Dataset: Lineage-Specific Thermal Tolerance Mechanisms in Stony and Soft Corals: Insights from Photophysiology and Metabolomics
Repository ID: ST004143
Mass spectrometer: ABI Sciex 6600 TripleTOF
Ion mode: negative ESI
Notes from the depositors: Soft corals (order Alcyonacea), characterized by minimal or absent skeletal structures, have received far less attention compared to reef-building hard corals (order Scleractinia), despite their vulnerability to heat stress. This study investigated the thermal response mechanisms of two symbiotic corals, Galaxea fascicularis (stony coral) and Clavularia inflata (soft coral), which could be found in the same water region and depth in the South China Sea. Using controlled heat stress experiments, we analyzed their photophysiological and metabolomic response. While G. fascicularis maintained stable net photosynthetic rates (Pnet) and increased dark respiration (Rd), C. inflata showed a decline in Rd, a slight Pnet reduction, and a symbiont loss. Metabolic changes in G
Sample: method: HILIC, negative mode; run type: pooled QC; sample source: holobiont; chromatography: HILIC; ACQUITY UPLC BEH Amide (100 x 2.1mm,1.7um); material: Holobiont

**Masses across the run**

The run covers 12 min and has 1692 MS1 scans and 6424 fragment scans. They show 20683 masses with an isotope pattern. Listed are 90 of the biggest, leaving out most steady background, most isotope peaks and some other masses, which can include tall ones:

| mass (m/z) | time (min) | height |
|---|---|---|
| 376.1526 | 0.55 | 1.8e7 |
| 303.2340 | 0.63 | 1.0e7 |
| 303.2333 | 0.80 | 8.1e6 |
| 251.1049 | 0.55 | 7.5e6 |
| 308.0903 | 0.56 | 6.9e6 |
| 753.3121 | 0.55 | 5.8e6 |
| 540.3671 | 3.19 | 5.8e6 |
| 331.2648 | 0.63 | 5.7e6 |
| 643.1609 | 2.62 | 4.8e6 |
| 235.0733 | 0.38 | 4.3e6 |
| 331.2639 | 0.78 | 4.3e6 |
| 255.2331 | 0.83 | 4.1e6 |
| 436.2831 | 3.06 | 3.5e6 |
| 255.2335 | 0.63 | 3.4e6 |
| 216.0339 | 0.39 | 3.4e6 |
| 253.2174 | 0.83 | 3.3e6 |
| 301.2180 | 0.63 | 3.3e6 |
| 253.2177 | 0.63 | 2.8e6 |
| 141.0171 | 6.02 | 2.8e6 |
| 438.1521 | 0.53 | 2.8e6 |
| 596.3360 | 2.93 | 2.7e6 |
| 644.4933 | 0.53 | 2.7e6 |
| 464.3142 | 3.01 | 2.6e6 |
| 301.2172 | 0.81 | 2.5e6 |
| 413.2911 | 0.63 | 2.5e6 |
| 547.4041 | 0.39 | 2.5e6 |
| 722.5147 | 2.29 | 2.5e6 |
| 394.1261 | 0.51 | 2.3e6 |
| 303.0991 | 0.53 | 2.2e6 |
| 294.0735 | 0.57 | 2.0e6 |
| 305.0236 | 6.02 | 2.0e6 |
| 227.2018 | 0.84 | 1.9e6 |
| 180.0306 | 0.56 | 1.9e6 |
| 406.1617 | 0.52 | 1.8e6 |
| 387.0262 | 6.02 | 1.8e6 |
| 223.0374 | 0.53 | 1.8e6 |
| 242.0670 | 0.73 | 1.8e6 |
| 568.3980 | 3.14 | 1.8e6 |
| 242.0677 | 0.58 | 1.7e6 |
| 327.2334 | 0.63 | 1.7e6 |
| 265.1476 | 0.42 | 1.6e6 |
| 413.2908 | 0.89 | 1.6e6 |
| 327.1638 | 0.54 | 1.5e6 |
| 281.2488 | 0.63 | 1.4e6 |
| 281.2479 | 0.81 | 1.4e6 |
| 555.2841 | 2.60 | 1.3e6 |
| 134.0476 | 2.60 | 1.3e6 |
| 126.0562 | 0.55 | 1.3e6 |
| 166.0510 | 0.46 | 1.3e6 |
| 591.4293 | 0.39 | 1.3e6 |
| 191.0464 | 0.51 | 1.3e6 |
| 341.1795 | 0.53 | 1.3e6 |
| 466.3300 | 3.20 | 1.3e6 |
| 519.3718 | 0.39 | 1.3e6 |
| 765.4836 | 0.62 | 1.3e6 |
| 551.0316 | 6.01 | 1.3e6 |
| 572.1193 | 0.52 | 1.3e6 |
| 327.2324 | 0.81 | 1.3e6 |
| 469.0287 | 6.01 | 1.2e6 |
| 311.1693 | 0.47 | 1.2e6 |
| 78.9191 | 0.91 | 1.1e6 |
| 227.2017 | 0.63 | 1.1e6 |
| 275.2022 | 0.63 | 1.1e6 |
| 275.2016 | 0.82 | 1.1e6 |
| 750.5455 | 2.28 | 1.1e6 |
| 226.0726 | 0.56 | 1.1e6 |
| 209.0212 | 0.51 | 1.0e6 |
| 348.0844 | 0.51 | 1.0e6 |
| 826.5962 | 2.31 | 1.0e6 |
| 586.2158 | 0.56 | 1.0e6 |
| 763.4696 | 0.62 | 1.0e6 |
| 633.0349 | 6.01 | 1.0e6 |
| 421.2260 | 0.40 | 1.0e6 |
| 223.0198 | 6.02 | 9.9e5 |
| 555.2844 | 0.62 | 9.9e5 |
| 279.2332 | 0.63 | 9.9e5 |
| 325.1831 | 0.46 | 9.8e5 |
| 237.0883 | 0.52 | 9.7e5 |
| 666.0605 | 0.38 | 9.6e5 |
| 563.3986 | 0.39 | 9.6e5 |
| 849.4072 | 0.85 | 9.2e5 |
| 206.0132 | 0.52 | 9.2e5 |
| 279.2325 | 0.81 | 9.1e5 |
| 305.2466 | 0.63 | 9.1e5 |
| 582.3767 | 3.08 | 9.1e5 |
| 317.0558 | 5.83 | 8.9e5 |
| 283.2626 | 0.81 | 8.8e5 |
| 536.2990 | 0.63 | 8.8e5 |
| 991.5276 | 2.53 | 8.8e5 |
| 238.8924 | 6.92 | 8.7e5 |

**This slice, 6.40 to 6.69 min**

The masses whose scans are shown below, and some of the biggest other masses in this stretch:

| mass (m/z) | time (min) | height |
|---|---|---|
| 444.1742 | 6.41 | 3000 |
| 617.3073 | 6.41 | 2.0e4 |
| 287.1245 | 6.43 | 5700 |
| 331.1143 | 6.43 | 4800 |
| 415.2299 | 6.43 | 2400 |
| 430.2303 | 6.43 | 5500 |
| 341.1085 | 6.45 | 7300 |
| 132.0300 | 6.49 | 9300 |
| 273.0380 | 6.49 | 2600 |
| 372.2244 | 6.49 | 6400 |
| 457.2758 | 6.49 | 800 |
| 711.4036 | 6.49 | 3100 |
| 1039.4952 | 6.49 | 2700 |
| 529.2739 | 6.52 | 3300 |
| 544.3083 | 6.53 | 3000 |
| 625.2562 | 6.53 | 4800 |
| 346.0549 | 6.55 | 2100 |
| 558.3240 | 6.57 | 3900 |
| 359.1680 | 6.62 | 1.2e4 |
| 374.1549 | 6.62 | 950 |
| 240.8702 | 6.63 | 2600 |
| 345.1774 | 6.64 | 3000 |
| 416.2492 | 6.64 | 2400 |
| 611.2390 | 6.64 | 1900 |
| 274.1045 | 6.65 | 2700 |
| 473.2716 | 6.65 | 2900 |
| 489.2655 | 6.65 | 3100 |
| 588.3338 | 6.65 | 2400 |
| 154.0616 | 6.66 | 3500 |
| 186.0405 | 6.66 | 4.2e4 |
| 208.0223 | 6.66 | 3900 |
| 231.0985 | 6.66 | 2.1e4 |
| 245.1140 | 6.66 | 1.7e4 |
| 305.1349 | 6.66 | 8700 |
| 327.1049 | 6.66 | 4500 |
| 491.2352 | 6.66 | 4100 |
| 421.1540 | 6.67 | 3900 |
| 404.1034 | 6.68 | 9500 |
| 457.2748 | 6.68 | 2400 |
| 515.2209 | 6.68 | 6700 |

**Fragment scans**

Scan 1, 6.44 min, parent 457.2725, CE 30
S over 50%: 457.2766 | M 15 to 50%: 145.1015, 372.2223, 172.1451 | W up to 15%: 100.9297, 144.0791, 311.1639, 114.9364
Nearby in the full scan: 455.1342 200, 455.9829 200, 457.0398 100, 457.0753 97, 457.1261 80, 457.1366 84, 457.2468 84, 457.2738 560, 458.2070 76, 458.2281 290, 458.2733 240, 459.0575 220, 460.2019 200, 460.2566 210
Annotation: Ranked ion formulas (unconfirmed): C24H42O6P- 0.68. The first would be C24H43O6P as [M-H]-. If C24H42O6P-: fragments: 311.1639 C13H28O6P-, 145.1015 C11H13-.

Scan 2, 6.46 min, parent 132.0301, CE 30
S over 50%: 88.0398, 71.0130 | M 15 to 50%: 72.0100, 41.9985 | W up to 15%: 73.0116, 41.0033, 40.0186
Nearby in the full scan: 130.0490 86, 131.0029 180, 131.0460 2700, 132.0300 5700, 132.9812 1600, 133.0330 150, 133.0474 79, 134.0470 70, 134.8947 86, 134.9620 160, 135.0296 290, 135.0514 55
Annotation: The ion is C4H6NO4-. Confidence 1.00. Likely class: Carboxylic acids and derivatives.
Annotated peaks:
- 88.0398: C3H6NO2- (CO2 lost)
- 72.0100: C2H2NO2- (C2H4O2 lost)
- 71.0130: C3H3O2- (CH3NO2 lost)
- 41.9985: CNO- (C3H6O3 lost)
- 41.0033: C2HO- (C2H5NO3 lost)

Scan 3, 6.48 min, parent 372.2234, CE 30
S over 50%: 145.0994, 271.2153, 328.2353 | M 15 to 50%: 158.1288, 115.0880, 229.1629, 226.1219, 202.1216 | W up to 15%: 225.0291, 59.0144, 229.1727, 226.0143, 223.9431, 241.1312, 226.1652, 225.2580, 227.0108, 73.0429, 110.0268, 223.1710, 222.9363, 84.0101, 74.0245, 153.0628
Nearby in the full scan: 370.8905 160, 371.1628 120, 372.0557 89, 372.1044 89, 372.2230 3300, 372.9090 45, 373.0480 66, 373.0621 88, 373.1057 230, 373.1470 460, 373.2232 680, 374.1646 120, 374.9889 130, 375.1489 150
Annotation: Low-mass fragments fit 115.0880 C5H11N2O-, 84.0101 C3H2NO2-, 59.0144 C2H3O2-.

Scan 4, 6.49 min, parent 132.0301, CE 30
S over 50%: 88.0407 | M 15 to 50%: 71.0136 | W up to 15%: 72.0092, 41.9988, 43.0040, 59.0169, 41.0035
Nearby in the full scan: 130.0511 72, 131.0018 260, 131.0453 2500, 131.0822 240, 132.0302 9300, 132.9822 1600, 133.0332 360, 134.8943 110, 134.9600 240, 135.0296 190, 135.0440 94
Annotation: C4H7NO4, seen as [M-H]-; assigned to Aspartic acid, NC(CC(=O)O)C(=O)O. Confidence 0.92. Likely class: Carboxylic acids and derivatives.
Chance of each structure for C4H7NO4 [M-H]-:
- Aspartic acid, NC(CC(=O)O)C(=O)O 0.92
- something else 0.08
Annotated peaks:
- 88.0407: C3H6NO2- (CO2 lost)
- 72.0092: C2H2NO2- (C2H4O2 lost)
- 71.0136: C3H3O2- (CH3NO2 lost)
- 41.9988: CNO- (C3H6O3 lost)

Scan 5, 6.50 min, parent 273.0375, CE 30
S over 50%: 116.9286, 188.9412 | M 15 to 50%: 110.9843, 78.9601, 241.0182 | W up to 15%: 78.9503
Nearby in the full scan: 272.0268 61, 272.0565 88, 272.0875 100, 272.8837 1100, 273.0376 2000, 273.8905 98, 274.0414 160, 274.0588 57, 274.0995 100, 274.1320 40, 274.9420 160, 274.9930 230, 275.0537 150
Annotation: The ion is C7H14O9P-. This scan alone may not settle the call. Much of the strong signal is not assigned to this ion.

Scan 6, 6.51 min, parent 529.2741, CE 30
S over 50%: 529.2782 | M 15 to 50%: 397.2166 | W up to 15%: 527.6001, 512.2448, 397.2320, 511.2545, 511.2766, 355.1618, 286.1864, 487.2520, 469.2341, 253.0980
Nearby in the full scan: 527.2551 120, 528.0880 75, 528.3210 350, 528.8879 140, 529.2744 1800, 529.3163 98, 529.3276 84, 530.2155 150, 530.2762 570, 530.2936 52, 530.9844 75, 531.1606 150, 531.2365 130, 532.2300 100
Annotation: Neutral losses: NH3 to 512.2448, C5H8O4 to 397.2320.

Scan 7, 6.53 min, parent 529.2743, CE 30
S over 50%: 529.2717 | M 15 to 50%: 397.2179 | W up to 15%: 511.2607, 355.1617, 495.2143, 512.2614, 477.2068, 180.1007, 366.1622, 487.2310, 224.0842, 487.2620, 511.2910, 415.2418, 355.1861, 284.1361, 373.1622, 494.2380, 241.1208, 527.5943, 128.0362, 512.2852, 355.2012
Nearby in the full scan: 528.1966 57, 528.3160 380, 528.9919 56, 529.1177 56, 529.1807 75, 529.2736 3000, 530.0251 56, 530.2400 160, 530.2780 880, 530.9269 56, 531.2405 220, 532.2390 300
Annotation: Ranked ion formulas (unconfirmed): C25H41N2O10- 0.17. Neutral losses: H2O to 511.2607, C2H2O to 487.2620.

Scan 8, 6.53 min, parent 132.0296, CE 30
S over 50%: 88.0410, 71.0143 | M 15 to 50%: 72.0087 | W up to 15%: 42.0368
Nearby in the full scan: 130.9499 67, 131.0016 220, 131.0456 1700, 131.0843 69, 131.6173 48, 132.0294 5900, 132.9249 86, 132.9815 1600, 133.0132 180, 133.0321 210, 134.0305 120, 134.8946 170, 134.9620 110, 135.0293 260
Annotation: The ion is C4H6NO4-. This scan alone may not settle the call. Confidence 0.98.
Annotated peaks:
- 88.0410: C3H6NO2- (CO2 lost)
- 72.0087: C2H2NO2- (C2H4O2 lost)
- 71.0143: C3H3O2- (CH3NO2 lost)

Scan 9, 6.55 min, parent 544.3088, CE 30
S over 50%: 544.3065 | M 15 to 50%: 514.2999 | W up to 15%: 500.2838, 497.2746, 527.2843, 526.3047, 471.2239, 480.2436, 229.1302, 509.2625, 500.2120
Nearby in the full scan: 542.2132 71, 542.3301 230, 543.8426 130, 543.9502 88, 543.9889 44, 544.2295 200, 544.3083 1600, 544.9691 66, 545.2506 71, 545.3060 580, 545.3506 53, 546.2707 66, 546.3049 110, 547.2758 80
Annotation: Formula only (level 4): C22H44N9O5P, [M-H]-.
Annotated peaks:
- 544.3065: C22H43N9O5P- (precursor)
- 527.2843: C22H40N8O5P- (NH3 lost)
- 526.3047: C22H41N9O4P- (H2O lost)
- 514.2999: C21H41N9O4P- (CH2O lost)
- 500.2838: C20H39N9O4P- (C2H4O lost)
- 497.2746: C21H38N8O4P- (CH5NO lost)
- 480.2436: C21H35N7O4P-
- 471.2239: C18H32N8O5P- (C4H11N lost)

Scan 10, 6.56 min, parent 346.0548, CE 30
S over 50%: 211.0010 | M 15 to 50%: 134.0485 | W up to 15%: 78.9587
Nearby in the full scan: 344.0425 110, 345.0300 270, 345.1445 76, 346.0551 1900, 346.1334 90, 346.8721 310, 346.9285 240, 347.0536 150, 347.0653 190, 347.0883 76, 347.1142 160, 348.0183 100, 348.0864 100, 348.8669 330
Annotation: The ion is C10H13N5O7P-. Confidence 1.00. Likely class: Purine nucleotides.
Annotated peaks:
- 78.9587: O3P-

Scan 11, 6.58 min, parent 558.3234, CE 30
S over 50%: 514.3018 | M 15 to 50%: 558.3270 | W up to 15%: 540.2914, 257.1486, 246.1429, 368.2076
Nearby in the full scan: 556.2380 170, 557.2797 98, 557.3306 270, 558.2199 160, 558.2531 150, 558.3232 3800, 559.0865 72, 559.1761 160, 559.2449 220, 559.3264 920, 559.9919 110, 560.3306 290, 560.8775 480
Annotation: Best ion formula, uncertain: C24H44N7O8-. Confidence 0.55.
Annotated peaks:
- 558.3270: C24H44N7O8- (precursor)
- 514.3018: C22H40N7O7- (C2H4O lost)

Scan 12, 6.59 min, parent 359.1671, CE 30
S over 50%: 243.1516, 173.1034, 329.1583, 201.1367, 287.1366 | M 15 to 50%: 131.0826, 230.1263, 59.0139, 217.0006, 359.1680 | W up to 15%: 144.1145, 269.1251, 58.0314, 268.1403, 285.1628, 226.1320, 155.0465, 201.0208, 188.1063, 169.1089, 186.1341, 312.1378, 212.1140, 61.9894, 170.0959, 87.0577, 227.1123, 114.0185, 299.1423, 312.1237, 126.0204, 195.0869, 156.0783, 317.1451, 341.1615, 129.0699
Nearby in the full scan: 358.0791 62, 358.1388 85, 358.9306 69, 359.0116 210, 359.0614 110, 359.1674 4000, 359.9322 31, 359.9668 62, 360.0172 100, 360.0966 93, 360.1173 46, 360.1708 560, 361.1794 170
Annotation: C13H23N6O6-; most likely C13H24N6O6 as [M-H]-. No structure assigned. Confidence 0.92. Likely class: Polypeptides. This scan alone may not settle the call.
Annotated peaks:
- 359.1680: C13H23N6O6- (precursor)
- 329.1583: C12H21N6O5- (CH2O lost)
- 317.1451: C12H21N4O6- (CH2N2 lost)
- 287.1366: C11H19N4O5- (C2H4N2O lost)
- 269.1251: C11H17N4O4- (C2H6N2O2 lost)
- 268.1403: C11H18N5O3- (C2H5NO3 lost)
- 230.1263: C8H16N5O3- (C5H7NO3 lost)
- 186.1341: C7H16N5O- (C6H7NO5 lost)
- 173.1034: C6H13N4O2- (C7H10N2O4 lost)
- 169.1089: C7H13N4O- (C6H10N2O5 lost)
- 156.0783: C6H10N3O2-
- 155.0465: C6H7N2O3-
- 144.1145: C6H14N3O-
- 131.0826: C5H11N2O2-
- 126.0204: C5H4NO3-
- 114.0185: C4H4NO3-
- 87.0577: C3H7N2O-
- 59.0139: C2H3O2-

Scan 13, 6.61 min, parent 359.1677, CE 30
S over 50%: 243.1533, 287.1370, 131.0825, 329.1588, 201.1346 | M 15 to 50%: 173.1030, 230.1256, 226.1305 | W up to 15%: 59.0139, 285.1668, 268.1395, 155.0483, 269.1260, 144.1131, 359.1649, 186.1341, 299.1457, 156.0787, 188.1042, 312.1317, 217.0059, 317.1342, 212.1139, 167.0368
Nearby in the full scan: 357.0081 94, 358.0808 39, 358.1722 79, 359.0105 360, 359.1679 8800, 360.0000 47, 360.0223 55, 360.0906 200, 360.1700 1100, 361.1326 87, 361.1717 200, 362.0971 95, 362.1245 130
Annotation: C13H23N6O6-; most likely C13H24N6O6 as [M-H]-. No structure assigned. Confidence 0.98. Likely class: Polypeptides.
Annotated peaks:
- 359.1649: C13H23N6O6- (precursor)
- 329.1588: C12H21N6O5- (CH2O lost)
- 312.1317: C12H18N5O5- (CH5NO lost)
- 299.1457: C11H19N6O4- (C2H4O2 lost)
- 287.1370: C11H19N4O5- (C2H4N2O lost)
- 285.1668: C11H21N6O3- (C2H2O3 lost)
- 269.1260: C11H17N4O4- (C2H6N2O2 lost)
- 268.1395: C11H18N5O3- (C2H5NO3 lost)
- 230.1256: C8H16N5O3- (C5H7NO3 lost)
- 201.1346: C8H17N4O2- (C5H6N2O4 lost)
- 188.1042: C7H14N3O3- (C6H9N3O3 lost)
- 186.1341: C7H16N5O- (C6H7NO5 lost)
- 173.1030: C6H13N4O2- (C7H10N2O4 lost)
- 144.1131: C6H14N3O-
- 131.0825: C5H11N2O2-
- 59.0139: C2H3O2-

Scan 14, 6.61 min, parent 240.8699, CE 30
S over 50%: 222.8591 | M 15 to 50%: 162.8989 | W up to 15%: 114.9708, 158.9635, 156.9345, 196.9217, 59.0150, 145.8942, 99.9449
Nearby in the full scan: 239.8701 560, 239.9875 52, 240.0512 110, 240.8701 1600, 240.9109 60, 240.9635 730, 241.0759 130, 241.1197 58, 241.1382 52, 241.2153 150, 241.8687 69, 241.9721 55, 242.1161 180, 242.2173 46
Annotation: Neutral losses: H2O to 222.8591.

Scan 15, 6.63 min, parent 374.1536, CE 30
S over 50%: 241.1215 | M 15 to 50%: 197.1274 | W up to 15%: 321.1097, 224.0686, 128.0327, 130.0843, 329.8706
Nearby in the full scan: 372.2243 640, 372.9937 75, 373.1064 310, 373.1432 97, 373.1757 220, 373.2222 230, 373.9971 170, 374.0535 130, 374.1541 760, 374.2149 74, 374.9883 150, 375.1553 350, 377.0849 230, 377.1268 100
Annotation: Unknown.

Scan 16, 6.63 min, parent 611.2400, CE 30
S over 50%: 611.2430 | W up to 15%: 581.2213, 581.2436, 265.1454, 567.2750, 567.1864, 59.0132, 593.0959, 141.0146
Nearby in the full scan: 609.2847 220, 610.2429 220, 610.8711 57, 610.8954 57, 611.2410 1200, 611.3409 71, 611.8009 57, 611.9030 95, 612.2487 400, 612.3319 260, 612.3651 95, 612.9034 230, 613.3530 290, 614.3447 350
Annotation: Ranked ion formulas (unconfirmed): C35H35N2O8- 0.10. Low-mass fragments fit 59.0132 C2H3O2-.

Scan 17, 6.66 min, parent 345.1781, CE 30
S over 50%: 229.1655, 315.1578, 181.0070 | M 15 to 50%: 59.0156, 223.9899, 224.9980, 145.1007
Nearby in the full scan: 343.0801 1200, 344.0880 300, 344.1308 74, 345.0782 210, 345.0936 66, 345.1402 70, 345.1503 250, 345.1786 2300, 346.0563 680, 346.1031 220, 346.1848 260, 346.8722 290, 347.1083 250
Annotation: Best ion formula, uncertain: C14H25N4O6-. This scan alone may not settle the call.

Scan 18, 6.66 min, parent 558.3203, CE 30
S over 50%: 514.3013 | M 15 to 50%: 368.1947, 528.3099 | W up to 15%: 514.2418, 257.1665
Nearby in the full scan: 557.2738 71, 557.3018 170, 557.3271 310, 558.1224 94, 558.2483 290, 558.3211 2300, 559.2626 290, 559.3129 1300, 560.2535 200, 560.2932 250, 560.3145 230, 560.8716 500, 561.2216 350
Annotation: Ranked ion formulas (unconfirmed): C28H49NO8P- 0.41. Neutral losses: CH2O to 528.3099.

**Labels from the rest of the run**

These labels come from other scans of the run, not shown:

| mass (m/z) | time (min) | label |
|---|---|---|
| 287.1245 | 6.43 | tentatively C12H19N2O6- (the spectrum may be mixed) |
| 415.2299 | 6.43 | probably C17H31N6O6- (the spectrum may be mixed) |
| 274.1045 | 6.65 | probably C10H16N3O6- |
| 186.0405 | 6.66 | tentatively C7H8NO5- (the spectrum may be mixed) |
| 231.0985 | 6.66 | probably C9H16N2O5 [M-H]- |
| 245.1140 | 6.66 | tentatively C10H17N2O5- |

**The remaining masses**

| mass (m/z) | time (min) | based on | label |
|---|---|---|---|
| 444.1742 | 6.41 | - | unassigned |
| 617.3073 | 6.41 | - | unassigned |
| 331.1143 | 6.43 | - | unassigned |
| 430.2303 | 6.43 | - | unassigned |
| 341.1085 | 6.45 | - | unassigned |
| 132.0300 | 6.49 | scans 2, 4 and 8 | Aspartic acid, C4H7NO4 [M-H]- |
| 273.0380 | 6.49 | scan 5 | probably C7H14O9P- (the spectrum may be mixed) |
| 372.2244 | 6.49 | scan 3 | unassigned |
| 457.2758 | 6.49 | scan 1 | unassigned |
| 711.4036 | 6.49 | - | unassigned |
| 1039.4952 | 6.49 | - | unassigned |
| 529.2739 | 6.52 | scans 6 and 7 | unassigned |
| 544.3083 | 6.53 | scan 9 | probably C22H44N9O5P [M-H]- |
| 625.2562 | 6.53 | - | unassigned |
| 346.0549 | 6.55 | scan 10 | C10H13N5O7P- |
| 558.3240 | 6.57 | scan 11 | tentatively C24H44N7O8- |
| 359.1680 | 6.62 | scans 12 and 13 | probably C13H24N6O6 [M-H]- |
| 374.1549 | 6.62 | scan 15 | unassigned |
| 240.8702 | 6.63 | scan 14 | unassigned |
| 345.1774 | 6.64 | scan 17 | tentatively C14H25N4O6- |
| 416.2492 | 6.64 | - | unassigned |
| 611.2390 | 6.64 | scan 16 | unassigned |
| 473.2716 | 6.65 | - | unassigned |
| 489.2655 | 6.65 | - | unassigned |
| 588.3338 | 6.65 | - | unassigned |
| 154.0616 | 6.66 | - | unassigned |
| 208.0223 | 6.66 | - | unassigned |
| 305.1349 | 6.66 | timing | probably [M+CH3COO]- of the molecule that gives 245.1140 (tentatively C10H18N2O5) |
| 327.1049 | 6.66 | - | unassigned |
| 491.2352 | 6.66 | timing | probably [2M-H]- of the molecule that gives 245.1140 (tentatively C10H18N2O5) |
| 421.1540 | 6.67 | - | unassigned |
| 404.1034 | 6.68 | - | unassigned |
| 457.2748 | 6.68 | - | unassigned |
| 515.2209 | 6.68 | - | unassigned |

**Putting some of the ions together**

- At 6.66 min, 3 masses probably come from one molecule, C10H18N2O5: 245.1140 [M-H]-, 305.1349 [M+CH3COO]- and 491.2352 [2M-H]-.